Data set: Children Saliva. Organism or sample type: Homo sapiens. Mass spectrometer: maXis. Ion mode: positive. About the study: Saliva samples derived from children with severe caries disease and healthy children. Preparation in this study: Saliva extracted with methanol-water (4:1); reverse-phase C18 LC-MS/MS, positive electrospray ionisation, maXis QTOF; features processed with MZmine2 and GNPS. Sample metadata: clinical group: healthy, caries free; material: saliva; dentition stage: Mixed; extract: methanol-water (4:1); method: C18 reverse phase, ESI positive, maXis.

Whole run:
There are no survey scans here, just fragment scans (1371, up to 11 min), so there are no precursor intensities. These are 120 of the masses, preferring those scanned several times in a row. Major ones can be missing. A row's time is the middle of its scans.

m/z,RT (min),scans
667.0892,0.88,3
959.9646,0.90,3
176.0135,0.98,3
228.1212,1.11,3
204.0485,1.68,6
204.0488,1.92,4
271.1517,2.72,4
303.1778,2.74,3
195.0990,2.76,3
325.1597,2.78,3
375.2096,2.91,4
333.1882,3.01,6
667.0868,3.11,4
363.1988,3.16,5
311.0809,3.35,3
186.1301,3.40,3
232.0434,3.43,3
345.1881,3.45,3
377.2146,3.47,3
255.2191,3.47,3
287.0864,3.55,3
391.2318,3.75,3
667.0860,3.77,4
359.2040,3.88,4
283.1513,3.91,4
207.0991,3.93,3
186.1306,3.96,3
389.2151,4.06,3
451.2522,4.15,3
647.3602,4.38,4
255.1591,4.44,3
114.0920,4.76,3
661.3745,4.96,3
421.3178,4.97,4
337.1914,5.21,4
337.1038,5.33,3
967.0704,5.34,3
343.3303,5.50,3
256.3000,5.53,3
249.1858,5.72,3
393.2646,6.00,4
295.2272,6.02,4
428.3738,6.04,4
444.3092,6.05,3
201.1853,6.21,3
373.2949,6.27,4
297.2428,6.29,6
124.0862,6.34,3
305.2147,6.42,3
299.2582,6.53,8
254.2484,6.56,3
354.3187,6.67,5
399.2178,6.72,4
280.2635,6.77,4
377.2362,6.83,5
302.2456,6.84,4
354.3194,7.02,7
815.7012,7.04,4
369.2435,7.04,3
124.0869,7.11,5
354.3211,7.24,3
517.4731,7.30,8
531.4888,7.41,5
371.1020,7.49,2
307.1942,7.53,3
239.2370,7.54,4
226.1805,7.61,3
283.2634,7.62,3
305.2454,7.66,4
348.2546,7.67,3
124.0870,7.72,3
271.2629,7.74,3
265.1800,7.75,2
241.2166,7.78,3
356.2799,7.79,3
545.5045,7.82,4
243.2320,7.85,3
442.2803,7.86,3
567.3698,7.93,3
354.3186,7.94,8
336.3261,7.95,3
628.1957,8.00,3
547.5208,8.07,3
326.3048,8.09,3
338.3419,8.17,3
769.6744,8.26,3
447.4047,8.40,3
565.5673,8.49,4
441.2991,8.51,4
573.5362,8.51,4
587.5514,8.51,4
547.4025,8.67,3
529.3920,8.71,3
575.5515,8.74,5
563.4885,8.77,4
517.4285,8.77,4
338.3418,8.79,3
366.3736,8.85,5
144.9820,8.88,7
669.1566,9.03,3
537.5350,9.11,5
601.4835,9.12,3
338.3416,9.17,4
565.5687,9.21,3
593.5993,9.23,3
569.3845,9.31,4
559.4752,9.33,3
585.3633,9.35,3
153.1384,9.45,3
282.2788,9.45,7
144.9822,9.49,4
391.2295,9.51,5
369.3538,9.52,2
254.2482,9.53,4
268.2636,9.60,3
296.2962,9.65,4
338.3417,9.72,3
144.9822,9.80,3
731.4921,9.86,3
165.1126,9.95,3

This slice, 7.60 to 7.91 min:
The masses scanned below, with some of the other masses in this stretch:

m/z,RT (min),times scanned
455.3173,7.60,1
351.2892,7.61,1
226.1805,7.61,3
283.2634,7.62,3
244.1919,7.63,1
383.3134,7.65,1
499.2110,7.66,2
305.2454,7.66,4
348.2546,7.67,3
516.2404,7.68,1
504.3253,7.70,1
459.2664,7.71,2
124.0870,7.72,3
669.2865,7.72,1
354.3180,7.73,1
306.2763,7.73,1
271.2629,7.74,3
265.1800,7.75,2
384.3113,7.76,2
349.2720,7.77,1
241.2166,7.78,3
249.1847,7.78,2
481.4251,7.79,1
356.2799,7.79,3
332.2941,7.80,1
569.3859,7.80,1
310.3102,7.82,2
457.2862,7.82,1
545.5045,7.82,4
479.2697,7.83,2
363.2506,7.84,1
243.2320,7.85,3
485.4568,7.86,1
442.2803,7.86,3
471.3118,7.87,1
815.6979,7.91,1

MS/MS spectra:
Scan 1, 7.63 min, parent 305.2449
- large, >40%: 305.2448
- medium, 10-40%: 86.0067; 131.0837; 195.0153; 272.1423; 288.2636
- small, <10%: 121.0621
The ion is C18H34NaO2+. Another ion of the same compound would help confirm this.

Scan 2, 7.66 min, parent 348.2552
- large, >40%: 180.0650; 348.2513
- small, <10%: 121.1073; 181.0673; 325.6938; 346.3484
Ion formula probably C21H34NO3+. This scan alone may not settle the call. (p = 0.82).
Peak formulas, by exact mass: 180.0650 C9H10NO3+ (C12H24 lost); 348.2513 C21H34NO3+ precursor

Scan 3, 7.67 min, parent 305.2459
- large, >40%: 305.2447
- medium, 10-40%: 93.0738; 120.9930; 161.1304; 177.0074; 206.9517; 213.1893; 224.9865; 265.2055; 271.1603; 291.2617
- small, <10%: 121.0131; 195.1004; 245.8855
The ion is C18H34NaO2+. Another ion of the same compound would help confirm this.

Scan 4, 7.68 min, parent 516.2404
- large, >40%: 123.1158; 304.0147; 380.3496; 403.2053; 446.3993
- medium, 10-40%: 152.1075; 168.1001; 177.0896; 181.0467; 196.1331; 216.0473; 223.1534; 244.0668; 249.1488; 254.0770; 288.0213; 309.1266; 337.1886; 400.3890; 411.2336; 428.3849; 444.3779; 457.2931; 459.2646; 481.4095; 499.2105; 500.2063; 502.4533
Precursor loses NH3 to 499.2105. Small ions: 152.1075 C9H14NO+.

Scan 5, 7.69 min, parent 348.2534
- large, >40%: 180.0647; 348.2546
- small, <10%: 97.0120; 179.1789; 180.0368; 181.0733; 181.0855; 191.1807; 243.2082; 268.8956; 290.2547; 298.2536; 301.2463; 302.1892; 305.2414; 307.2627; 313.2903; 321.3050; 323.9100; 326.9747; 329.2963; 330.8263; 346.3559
Ion formula probably C21H34NO3+. (p = 0.79).
Peak formulas, by exact mass: 179.1789 C13H23+ (C8H11NO3 lost); 180.0647 C9H10NO3+ (C12H24 lost); 181.0855 C10H13O3+ (C11H21N lost); 348.2546 C21H34NO3+ precursor

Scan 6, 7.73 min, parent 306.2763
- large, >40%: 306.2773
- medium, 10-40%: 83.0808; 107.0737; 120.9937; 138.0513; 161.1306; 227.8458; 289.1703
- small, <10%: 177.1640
Ion formula probably C18H37NNaO+. Another ion of the same compound would help confirm this.

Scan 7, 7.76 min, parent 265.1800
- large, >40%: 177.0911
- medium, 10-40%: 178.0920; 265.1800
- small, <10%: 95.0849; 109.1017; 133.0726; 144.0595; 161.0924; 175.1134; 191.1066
Ion formula probably C16H25O3+. This scan alone may not settle the call. (p = 0.71).
Peak formulas, by exact mass: 177.0911 C11H13O2+ (C5H12O lost); 191.1066 C12H15O2+ (C4H10O lost); 265.1800 C16H25O3+ precursor

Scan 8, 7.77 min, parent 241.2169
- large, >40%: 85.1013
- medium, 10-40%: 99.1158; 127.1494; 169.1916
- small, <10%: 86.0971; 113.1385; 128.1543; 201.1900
The ion is C15H29O2+. This scan alone may not settle the call. (p = 0.96).
Peak formulas, by exact mass: 85.1013 C6H13+ (C9H16O2 lost); 99.1158 C7H15+ (C8H14O2 lost)

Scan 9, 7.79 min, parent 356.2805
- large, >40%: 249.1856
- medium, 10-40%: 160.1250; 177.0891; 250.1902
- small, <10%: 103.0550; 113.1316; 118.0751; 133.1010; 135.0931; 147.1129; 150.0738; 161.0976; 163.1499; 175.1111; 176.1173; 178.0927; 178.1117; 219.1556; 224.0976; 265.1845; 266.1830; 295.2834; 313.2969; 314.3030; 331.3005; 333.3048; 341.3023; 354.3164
Ion formula probably C20H38NO4+. This scan alone may not settle the call. Some main peaks are unassigned, so the spectrum may be mixed.

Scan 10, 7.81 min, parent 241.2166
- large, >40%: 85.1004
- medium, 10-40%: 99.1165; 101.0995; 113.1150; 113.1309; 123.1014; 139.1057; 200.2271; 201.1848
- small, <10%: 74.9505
The ion is C15H29O2+. This scan alone may not settle the call. (p = 0.98).
Peak formulas, by exact mass: 85.1004 C6H13+ (C9H16O2 lost); 99.1165 C7H15+ (C8H14O2 lost); 201.1848 C12H25O2+ (C3H4 lost)

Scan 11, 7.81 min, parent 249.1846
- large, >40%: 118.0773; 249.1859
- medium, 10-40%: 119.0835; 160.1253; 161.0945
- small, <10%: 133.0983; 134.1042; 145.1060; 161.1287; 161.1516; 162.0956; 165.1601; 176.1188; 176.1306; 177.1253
The ion is C16H25O2+. This scan alone may not settle the call.

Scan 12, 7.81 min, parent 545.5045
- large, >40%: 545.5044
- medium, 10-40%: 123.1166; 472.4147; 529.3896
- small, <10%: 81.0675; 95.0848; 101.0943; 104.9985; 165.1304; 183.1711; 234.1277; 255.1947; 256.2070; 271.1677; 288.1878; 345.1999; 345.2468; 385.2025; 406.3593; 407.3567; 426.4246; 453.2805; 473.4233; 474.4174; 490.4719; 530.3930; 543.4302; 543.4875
Small ions: 123.1166 C9H15+, 95.0848 C7H11+.

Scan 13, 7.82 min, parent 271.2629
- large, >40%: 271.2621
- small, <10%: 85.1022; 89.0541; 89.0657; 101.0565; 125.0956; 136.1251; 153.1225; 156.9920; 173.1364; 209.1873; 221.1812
The ion is C17H35O2+. This scan alone may not settle the call.

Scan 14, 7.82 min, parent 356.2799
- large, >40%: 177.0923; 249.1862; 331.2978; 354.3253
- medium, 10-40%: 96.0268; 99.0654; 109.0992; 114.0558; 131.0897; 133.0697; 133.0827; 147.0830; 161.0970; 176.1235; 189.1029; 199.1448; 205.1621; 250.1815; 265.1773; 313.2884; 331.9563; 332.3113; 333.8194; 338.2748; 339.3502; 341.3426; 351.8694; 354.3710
Ion formula probably C20H38NO4+. This scan alone may not settle the call. Some main peaks are unassigned, so the spectrum may be mixed.

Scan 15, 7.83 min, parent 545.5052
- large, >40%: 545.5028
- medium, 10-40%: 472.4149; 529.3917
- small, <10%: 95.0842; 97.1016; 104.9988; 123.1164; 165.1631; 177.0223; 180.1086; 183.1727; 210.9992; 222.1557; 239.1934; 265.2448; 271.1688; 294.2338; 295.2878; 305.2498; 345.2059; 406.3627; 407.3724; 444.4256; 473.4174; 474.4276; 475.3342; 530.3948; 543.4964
Small ions: 165.1631 C12H21+, 123.1164 C9H15+, 97.1016 C7H13+.

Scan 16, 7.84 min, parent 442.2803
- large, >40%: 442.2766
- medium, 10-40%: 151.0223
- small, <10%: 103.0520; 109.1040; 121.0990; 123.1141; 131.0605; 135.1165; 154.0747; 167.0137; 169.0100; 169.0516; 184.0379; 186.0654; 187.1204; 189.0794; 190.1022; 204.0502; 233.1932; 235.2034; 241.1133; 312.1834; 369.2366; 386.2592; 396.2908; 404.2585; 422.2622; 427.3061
Ion formula probably C23H40NO7+.

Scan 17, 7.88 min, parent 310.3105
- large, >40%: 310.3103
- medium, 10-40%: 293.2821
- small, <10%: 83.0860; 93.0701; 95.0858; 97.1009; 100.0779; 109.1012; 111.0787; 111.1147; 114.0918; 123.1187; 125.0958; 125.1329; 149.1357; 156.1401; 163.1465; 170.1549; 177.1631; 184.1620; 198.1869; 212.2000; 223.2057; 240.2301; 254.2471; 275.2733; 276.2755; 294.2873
Tentatively the lipid FA 20:1 amide (C20H39NO, [M+H]+). (p = 0.57).
Peak formulas, by exact mass: 83.0860 C6H11+; 93.0701 C7H9+; 95.0858 C7H11+; 97.1009 C7H13+; 109.1012 C8H13+; 114.0918 C6H12NO+ (C14H28 lost); 125.0958 C8H13O+ (C12H27N lost); 125.1329 C9H17+ (C11H23NO lost); 170.1549 C10H20NO+ (C10H20 lost); 212.2000 C13H26NO+ (C7H14 lost); 223.2057 C15H27O+ (C5H13N lost); 254.2471 C16H32NO+ (C4H8 lost); 275.2733 C20H35+ (H2O + NH3 lost); 293.2821 C20H37O+ (NH3 lost); 310.3103 C20H40NO+ precursor

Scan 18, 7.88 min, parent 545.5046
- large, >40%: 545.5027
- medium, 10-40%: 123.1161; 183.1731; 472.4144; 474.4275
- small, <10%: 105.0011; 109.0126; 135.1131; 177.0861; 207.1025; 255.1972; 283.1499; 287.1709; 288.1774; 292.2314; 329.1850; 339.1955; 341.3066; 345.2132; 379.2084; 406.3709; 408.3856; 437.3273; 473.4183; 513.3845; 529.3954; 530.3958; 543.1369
Small ions: 123.1161 C9H15+. Candidate ion formulas, none certain: C35H65N2O2+, score 0.22.

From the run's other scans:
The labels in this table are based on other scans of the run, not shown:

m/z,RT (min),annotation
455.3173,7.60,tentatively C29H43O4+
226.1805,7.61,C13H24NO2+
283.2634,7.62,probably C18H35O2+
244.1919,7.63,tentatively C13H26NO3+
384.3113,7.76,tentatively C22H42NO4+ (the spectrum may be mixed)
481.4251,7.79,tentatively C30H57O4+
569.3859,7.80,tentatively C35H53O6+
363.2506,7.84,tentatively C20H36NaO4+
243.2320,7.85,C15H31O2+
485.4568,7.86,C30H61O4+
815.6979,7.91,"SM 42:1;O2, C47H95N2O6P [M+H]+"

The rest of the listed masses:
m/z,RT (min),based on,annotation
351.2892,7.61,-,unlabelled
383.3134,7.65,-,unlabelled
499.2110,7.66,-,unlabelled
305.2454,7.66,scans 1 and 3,probably C18H34NaO2+
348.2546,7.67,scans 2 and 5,tentatively C21H34NO3+
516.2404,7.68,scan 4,unlabelled
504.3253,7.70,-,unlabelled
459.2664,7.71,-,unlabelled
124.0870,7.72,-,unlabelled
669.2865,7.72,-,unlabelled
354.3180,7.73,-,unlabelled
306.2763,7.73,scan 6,tentatively C18H37NNaO+
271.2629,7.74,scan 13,probably C17H35O2+
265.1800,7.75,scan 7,tentatively C16H25O3+
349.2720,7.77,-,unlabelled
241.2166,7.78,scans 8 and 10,probably C15H29O2+
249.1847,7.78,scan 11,probably C16H25O2+
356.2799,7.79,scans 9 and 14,tentatively C20H38NO4+ (the spectrum may be mixed)
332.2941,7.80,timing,probably [M+Na]+ of the molecule that gives 310.3102 (tentatively FA 20:1 amide)
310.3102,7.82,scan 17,"tentatively FA 20:1 amide, C20H39NO [M+H]+"
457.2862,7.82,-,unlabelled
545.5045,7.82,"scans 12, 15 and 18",unlabelled
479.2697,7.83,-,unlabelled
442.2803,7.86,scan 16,tentatively C23H40NO7+
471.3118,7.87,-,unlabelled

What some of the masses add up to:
- At 7.82 min, 2 masses probably come from one molecule, tentatively FA 20:1 amide (C20H39NO): 310.3102 [M+H]+ and 332.2941 [M+Na]+.